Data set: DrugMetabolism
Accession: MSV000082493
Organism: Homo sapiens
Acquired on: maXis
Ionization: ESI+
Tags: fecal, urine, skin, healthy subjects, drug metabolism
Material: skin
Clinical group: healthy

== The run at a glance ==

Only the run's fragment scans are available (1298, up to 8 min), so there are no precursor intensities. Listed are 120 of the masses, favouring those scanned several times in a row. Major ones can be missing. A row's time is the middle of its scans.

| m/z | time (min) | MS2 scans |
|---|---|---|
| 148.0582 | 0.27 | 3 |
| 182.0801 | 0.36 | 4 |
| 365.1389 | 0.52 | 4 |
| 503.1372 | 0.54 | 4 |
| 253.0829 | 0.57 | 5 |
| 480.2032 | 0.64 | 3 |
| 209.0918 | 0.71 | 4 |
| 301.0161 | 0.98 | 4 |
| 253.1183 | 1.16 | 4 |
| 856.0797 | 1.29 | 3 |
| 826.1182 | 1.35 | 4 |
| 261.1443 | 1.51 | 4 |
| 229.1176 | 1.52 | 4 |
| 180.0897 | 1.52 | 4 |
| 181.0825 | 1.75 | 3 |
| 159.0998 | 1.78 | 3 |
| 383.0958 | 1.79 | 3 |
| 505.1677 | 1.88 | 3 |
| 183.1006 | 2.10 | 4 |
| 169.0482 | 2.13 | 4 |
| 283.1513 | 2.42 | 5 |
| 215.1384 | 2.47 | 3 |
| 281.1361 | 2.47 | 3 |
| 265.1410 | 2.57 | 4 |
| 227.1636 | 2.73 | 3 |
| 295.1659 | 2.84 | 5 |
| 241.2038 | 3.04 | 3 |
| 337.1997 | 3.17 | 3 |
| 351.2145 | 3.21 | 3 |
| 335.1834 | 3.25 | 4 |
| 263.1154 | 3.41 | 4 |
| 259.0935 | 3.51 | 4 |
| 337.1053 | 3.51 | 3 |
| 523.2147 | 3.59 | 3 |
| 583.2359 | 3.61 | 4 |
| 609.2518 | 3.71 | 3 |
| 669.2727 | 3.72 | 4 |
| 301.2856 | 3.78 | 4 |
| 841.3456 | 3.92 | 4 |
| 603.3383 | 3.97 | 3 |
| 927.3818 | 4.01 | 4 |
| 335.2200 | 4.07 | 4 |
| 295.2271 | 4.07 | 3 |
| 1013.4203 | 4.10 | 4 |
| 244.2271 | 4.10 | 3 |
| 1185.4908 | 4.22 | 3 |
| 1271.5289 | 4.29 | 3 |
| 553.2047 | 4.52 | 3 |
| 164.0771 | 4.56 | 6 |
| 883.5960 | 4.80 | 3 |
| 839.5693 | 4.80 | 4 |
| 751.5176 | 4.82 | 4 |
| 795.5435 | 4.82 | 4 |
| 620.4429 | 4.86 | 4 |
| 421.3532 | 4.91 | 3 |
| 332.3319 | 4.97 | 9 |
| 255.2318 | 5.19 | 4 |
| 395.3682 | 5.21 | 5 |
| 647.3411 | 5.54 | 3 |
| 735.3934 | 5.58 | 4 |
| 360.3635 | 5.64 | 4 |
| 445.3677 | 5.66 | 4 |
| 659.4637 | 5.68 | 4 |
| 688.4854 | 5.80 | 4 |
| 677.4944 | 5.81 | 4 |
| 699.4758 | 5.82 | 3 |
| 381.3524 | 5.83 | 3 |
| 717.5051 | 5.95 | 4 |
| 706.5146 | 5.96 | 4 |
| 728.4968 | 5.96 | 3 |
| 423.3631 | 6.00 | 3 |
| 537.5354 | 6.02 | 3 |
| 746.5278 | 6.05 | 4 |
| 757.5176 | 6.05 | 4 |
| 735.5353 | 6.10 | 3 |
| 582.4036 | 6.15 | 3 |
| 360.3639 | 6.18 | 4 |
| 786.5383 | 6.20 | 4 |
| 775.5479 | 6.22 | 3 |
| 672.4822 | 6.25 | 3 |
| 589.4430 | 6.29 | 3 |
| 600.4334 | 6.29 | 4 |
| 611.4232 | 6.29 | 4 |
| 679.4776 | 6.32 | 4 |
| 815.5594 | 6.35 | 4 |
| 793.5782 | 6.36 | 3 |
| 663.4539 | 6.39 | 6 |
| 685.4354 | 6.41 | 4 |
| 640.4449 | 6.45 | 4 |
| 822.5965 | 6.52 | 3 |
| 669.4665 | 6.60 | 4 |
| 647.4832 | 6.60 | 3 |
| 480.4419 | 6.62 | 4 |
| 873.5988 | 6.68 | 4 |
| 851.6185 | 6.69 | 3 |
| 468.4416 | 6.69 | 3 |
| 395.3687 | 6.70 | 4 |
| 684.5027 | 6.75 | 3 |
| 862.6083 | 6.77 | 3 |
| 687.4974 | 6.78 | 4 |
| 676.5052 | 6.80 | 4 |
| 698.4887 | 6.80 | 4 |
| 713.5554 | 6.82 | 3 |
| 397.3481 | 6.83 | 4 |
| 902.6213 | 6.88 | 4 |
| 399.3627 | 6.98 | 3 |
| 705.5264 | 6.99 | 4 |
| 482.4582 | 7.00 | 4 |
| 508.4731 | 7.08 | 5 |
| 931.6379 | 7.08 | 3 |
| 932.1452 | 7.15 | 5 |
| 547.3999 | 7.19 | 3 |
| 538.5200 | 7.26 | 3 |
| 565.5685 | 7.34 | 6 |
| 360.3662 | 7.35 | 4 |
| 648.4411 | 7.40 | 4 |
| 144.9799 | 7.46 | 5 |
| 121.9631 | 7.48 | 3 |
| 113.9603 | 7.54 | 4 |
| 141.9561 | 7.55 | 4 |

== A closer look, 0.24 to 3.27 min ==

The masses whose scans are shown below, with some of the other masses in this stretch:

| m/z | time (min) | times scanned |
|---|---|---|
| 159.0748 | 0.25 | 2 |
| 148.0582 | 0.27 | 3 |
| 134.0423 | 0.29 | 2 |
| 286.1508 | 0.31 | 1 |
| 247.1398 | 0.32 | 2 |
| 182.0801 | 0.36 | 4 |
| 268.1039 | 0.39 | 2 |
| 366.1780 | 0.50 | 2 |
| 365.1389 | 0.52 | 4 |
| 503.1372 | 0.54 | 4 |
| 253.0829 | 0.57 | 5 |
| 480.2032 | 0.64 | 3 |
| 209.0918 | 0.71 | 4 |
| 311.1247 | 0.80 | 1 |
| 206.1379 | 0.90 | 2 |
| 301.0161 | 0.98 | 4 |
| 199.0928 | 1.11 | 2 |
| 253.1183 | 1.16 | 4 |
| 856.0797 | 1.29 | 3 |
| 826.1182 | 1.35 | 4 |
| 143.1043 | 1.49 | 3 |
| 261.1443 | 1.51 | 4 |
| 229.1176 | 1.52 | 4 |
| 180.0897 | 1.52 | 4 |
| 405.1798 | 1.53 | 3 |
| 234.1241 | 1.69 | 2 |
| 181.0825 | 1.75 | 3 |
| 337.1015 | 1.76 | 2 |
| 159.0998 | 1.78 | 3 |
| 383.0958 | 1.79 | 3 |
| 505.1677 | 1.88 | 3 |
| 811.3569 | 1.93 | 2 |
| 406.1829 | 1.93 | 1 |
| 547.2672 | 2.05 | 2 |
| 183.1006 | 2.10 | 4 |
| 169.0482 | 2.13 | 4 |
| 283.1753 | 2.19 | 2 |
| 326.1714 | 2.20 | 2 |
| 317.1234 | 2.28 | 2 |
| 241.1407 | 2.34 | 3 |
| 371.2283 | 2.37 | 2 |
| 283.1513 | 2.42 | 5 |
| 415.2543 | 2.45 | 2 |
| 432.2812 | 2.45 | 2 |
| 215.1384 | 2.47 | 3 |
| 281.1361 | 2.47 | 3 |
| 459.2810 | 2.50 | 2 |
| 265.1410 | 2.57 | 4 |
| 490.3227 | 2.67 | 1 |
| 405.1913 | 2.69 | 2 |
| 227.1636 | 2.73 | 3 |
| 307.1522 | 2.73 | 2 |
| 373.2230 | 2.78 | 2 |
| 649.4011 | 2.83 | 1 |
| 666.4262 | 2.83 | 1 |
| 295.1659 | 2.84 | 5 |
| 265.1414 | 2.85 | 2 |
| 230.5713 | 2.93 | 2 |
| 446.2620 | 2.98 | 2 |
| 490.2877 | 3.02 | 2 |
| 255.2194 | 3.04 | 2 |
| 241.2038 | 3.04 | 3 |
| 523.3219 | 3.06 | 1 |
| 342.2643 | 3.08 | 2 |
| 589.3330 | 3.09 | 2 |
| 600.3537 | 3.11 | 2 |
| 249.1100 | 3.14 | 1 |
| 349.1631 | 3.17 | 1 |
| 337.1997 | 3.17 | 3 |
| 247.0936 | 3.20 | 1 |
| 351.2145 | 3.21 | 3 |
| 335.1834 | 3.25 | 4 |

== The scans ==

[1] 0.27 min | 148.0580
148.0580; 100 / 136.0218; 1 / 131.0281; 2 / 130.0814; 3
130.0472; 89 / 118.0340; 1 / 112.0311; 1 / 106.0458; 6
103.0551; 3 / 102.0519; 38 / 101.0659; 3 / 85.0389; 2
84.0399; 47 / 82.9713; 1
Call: Composition C3H11NNaO4+; not identified further. Another ion of the same compound would help confirm this.
Peaks: 84.0399 C2H7NNaO+; 130.0472 C3H9NNaO3+; 148.0580 C3H11NNaO4+ precursor

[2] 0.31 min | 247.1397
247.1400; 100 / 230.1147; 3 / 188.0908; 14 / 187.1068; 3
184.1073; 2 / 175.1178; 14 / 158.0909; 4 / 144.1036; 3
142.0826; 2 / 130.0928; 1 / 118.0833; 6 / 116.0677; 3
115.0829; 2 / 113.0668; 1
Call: Ion C9H19N4O4+, likely [M+H]+ of C9H18N4O4; structure open. Class: Carboxylic acids and derivatives.
Peaks: 158.0909 C6H12N3O2+; 175.1178 C6H15N4O2+; 184.1073 C8H14N3O2+; 187.1068 C8H15N2O3+; 188.0908 C8H14NO4+; 230.1147 C9H16N3O4+; 247.1400 C9H19N4O4+ precursor
Ranked candidates for C9H18N4O4 [M+H]+: CC(O)C(=O)NC(CCCNC(=N)N)C(=O)O (in silico): 0.19; other: 0.81

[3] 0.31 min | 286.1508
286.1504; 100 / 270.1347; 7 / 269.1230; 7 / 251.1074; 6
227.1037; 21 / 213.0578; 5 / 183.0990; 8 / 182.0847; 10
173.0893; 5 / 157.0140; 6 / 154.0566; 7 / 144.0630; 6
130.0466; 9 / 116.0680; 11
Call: Tentative composition C11H20N5O4+. Another ion of the same compound would help confirm this.
Peaks: 227.1037 C10H15N2O4+; 269.1230 C11H17N4O4+; 286.1504 C11H20N5O4+ precursor

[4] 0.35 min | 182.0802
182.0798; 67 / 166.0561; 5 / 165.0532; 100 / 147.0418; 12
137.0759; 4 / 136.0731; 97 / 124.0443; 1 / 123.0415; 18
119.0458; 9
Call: Putatively Tyrosine (C9H11NO3, [M+H]+): NC(Cc1ccc(O)cc1)C(=O)O Stereochemistry is not determined. Class: Organic acids and derivatives / Carboxylic acids and derivatives.
Peaks: 147.0418 C9H7O2+; 165.0532 C9H9O3+; 182.0798 C9H12NO3+ precursor

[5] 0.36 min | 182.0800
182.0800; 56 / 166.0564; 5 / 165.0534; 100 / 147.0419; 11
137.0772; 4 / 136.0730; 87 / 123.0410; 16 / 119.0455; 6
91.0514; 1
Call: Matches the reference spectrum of Tyrosine. Formula C9H11NO3, ion [M+H]+, structure NC(Cc1ccc(O)cc1)C(=O)O. Regioisomers cannot be ruled out by MS2. (Carboxylic acids and derivatives).
Peaks: 147.0419 C9H7O2+; 165.0534 C9H9O3+; 182.0800 C9H12NO3+ precursor

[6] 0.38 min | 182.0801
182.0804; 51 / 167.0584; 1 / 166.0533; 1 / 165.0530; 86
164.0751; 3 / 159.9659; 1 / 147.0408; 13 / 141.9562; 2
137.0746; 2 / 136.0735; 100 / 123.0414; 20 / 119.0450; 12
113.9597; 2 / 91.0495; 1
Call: C9H11NO3, seen as [M+H]+. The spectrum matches Tyrosine, NC(Cc1ccc(O)cc1)C(=O)O (MSI level 2). Class: Organic acids and derivatives / Carboxylic acids and derivatives.
Peaks: 136.0735 C8H10NO+; 165.0530 C9H9O3+; 182.0804 C9H12NO3+ precursor

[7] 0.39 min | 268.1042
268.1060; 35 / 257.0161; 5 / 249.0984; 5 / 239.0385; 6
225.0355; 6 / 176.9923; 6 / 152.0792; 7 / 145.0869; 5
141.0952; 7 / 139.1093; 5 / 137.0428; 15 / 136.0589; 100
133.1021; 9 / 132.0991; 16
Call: Ion C10H14N5O4+, likely [M+H]+ of C10H13N5O4; structure open.
Peaks: 136.0589 C4H10NO4+; 145.0869 C7H13O3+; 268.1060 C10H14N5O4+ precursor
Ranked candidates for C10H13N5O4 [M+H]+: Adenosine, Nc1ncnc2c1ncn2C1OC(CO)C(O)C1O: 0.28; other: 0.72

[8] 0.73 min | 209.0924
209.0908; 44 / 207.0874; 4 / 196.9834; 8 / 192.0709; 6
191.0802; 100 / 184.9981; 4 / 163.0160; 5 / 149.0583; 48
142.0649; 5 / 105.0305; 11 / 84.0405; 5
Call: Tentative composition C10H13N2O3+.
Peaks: 105.0305 C2H5N2O3+; 149.0583 C9H9O2+; 191.0802 C10H11N2O2+; 209.0908 C10H13N2O3+ precursor

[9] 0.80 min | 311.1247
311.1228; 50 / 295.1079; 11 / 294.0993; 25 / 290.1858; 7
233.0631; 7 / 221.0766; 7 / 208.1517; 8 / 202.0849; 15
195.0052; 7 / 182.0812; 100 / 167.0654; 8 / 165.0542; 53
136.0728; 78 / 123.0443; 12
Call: Formula C14H18N2O6, ion [M+H]+. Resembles Glutamyltyrosine (NC(CCC(O)=NC(Cc1ccc(O)cc1)C(=O)O)C(=O)O) but not peak for peak; possibly an isomer. Belongs to Organic acids and derivatives / Carboxylic acids and derivatives.
Peaks: 123.0443 C7H7O2+; 165.0542 C9H9O3+; 182.0812 C9H12NO3+; 202.0849 C12H12NO2+; 311.1228 C14H19N2O6+ precursor

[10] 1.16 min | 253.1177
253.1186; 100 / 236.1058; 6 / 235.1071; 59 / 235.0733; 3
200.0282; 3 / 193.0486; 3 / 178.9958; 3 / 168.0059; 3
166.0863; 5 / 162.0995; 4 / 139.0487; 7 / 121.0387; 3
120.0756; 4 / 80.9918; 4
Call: Ion C12H17N2O4+, likely [M+H]+ of C12H16N2O4; structure open.
Peaks: 121.0387 C6H5N2O+; 139.0487 C6H7N2O2+; 166.0863 C9H12NO2+; 193.0486 C10H9O4+; 235.1071 C12H15N2O3+; 253.1186 C12H17N2O4+ precursor

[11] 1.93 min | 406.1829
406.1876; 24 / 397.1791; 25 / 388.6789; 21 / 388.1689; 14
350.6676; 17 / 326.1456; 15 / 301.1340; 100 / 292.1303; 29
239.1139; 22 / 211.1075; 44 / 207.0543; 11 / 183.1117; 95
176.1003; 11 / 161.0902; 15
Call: Losses from the precursor: H2O to 388.1689. Fragments with one fitting formula: 161.0902 C6H13N2O3+. Tentative formulas, best first: C16H28N3O9+ 0.17; C17H24N7O5+ 0.12. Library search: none.

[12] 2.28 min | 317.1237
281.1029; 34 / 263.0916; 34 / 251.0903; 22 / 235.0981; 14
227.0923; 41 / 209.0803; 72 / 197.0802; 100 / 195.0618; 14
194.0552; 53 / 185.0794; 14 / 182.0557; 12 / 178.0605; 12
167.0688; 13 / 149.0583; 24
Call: Ion C14H21O8+, likely [M+H]+ of C14H20O8; structure open.
Peaks: 149.0583 C9H9O2+; 167.0688 C9H11O3+; 185.0794 C9H13O4+; 197.0802 C10H13O4+; 209.0803 C11H13O4+; 227.0923 C11H15O5+; 251.0903 C13H15O5+; 263.0916 C14H15O5+; 281.1029 C14H17O6+

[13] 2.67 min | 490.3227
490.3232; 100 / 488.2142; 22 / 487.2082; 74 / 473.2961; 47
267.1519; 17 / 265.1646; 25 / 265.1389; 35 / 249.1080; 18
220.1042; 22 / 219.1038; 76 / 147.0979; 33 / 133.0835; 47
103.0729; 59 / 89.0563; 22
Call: Tentative composition C21H48NO11+. Another ion of the same compound would help confirm this. Some main peaks are unassigned, so the spectrum may be mixed.

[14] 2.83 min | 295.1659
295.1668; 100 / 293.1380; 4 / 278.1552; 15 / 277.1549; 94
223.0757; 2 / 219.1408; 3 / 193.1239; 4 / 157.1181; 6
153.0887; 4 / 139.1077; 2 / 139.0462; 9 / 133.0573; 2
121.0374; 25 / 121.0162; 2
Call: Ion C15H23N2O4+, likely [M+H]+ of C15H22N2O4; structure open. A better scan would help confirm this.
Peaks: 121.0374 C6H5N2O+; 277.1549 C15H21N2O3+; 295.1668 C15H23N2O4+ precursor

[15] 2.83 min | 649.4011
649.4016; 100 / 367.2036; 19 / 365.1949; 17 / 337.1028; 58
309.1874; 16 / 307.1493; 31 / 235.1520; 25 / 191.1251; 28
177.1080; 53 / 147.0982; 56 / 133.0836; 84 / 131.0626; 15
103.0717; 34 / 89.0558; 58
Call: Ion C29H61O15+, likely [M+H]+ of C29H60O15; structure open.

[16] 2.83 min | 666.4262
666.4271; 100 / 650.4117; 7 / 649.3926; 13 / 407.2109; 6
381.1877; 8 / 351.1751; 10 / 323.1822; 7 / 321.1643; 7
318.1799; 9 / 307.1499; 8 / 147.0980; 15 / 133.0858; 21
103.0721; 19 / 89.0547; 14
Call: Appears at about the same time as scan 15, and together they fit one molecule, C29H60O15, as [M+H]+ there and [M+NH4]+ here. The ion is then C29H64NO15+.

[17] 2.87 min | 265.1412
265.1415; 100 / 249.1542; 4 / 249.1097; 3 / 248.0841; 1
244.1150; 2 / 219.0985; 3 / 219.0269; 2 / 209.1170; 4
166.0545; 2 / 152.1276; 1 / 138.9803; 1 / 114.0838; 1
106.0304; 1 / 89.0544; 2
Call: Composition C15H21O4+; not identified further. A better scan would help confirm this.

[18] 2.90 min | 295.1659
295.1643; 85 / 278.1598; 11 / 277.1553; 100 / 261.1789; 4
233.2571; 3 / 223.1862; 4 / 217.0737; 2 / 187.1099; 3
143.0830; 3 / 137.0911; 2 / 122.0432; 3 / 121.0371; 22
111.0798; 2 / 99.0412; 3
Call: Losses from the precursor: H2O to 277.1553. Tentative formulas, best first: C15H23N2O4+ 0.84. If right, neutral C15H22N2O4, [M+H]+. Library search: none.

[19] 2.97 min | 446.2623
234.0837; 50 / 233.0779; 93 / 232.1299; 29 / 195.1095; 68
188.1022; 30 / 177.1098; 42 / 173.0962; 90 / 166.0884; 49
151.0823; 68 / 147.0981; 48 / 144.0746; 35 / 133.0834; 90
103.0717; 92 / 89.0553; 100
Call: Fragments with one fitting formula: 144.0746 C5H10N3O2+. No confident formula. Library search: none.

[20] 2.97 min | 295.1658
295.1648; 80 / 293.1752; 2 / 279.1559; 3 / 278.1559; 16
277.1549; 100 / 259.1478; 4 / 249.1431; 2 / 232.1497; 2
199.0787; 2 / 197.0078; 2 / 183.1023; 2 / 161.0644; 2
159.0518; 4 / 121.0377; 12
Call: Losses from the precursor: H2O to 277.1549. Tentative formulas, best first: C15H23N2O4+ 0.88. If right, neutral C15H22N2O4, [M+H]+. Assuming C15H23N2O4+: assigned product ions: 277.1549 C15H21N2O3+, 121.0377 C6H5N2O+. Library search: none.

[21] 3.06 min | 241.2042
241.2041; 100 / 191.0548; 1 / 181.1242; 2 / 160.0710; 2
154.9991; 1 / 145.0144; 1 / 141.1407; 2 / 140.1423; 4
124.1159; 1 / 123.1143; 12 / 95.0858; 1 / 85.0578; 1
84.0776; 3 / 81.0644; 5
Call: No confident formula. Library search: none.

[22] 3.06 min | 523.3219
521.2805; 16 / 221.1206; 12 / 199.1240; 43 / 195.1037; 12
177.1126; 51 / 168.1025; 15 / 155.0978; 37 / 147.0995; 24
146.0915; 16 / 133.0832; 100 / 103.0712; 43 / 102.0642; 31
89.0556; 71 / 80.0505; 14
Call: Fragments with one fitting formula: 102.0642 C3H8N3O+, 80.0505 C5H6N+. No confident formula. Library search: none.

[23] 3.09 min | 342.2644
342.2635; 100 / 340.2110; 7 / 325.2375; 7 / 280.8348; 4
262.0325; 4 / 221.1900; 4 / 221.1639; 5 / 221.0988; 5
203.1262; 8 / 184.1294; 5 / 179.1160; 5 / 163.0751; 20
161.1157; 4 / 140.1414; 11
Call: Losses from the precursor: NH3 to 325.2375. Tentative formulas, best first: C19H36NO4+ 0.71. Assuming C19H36NO4+: assigned product ions: 325.2375 C19H33O4+, 221.1900 C15H25O+, 203.1262 C10H19O4+, 163.0751 C10H11O2+, 161.1157 C8H17O3+. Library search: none.

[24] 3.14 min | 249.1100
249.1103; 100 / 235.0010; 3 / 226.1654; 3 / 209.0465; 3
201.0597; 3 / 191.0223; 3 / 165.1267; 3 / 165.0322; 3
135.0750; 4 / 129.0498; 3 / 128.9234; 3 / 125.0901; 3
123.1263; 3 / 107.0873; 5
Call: Composition C12H18NaO4+; not identified further. Another ion of the same compound would help confirm this.

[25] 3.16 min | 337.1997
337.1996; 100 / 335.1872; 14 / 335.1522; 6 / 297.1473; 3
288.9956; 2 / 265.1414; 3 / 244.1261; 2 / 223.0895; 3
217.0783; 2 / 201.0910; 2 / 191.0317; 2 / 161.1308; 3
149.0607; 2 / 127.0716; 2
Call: Tentative composition C17H30NaO5+. The call may need more than this one scan.

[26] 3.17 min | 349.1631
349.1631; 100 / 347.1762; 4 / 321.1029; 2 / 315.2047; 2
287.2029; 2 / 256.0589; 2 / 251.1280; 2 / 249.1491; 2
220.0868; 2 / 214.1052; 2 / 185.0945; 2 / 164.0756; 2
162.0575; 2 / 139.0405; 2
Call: Tentative composition C19H25O6+. The call may need more than this one scan.

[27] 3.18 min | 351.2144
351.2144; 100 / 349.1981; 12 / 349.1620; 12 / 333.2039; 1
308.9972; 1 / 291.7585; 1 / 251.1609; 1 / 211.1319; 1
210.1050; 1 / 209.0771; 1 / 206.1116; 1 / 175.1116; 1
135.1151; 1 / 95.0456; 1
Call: Tentative composition C18H32NaO5+. A better scan would help confirm this.

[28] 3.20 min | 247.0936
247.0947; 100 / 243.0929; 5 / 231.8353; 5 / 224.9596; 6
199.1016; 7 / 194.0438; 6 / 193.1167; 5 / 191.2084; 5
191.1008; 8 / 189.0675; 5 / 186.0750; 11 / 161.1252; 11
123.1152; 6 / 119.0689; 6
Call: Tentative composition C12H16NaO4+. A better scan would help confirm this.

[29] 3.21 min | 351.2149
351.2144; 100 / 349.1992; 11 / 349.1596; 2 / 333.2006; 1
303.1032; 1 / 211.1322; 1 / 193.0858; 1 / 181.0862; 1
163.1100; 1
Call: Ion C18H32NaO5+, likely [M+Na]+ of C18H32O5; structure open.

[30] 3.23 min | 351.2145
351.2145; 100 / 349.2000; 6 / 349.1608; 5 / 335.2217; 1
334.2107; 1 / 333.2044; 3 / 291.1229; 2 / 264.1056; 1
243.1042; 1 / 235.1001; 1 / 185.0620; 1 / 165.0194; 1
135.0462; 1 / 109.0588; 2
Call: Tentative composition C18H32NaO5+. A better scan would help confirm this.

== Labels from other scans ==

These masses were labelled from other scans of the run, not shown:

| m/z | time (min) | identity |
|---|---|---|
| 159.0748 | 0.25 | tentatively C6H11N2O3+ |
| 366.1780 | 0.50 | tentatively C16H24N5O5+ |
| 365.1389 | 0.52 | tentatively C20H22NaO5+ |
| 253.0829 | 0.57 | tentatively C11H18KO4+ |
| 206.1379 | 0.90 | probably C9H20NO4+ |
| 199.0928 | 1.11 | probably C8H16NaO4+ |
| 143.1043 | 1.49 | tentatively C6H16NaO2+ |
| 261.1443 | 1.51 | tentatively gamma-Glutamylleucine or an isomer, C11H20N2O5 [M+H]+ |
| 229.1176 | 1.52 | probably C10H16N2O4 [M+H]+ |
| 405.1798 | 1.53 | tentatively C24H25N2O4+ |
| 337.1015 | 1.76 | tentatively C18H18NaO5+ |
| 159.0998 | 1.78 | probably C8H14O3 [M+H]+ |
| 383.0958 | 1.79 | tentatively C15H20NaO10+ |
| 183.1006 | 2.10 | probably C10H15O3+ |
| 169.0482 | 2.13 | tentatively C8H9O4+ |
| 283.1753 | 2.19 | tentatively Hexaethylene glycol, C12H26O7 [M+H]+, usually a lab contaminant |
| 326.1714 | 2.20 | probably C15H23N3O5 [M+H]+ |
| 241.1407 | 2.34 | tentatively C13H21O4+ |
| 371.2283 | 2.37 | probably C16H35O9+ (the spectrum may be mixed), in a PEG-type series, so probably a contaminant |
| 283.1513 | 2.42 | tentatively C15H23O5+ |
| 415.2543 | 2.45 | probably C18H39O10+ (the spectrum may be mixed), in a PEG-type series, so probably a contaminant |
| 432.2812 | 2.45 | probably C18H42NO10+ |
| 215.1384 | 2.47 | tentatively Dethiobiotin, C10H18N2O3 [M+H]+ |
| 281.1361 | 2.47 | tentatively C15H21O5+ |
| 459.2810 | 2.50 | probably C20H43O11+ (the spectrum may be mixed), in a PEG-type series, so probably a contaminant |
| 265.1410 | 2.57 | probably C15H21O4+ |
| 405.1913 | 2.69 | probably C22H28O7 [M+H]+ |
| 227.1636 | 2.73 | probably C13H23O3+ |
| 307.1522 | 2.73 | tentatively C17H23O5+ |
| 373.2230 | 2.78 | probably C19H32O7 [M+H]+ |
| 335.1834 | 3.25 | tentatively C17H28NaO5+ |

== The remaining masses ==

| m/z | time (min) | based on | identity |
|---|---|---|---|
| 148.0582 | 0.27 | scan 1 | probably C3H11NNaO4+ |
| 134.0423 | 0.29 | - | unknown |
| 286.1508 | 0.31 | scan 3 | tentatively C11H20N5O4+ |
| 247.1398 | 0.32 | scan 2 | probably C9H18N4O4 [M+H]+ |
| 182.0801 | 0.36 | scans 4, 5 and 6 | putatively Tyrosine, C9H11NO3 [M+H]+ |
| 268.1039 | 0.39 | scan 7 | probably C10H13N5O4 [M+H]+ |
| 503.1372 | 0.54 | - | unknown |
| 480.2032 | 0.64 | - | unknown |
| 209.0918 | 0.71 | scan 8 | tentatively C10H13N2O3+ |
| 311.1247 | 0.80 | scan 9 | tentatively Glutamyltyrosine or an isomer, C14H18N2O6 [M+H]+ |
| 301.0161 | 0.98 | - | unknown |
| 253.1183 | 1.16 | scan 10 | probably C12H16N2O4 [M+H]+ |
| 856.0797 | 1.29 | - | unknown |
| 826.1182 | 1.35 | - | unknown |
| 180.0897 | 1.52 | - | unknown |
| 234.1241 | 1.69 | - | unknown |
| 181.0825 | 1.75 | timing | probably [M+Na]+ of the molecule that gives 159.0998 (C8H14O3) |
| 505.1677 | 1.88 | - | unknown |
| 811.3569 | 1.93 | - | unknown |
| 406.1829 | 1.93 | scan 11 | unknown |
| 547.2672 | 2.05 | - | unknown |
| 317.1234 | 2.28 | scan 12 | probably C14H20O8 [M+H]+ |
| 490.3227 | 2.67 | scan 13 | tentatively C21H48NO11+ (the spectrum may be mixed) |
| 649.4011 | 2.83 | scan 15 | probably C29H60O15 [M+H]+ |
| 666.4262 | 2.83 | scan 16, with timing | probably [M+NH4]+ of the molecule that gives 649.4011 (C29H60O15) |
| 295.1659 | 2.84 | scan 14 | probably C15H22N2O4 [M+H]+ |
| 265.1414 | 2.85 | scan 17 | probably C15H21O4+ |
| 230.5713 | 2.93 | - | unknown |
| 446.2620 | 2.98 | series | likely an ethoxylated polymer, one of a series with steps of C2H4O |
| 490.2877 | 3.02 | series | likely an ethoxylated polymer, one of a series with steps of C2H4O |
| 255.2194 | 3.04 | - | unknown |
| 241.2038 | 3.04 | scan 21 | unknown |
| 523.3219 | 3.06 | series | likely an ethoxylated polymer, one of a series with steps of C2H4O |
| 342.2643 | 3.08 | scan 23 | unknown |
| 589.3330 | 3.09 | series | likely an ethoxylated polymer, one of a series with steps of C2H4O |
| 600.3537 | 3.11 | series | likely an ethoxylated polymer, one of a series with steps of C2H4O |
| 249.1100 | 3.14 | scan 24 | probably C12H18NaO4+ |
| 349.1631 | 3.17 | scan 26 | tentatively C19H25O6+ |
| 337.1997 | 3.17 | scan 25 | tentatively C17H30NaO5+ |
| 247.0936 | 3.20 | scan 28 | tentatively C12H16NaO4+ |
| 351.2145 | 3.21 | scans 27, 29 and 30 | probably C18H32O5 [M+Na]+ |

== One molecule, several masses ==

- At 1.78 min, 2 masses probably come from one molecule, C8H14O3: 159.0998 [M+H]+ and 181.0825 [M+Na]+.
- At 2.83 min, 2 masses probably come from one molecule, C29H60O15: 649.4011 [M+H]+ and 666.4262 [M+NH4]+.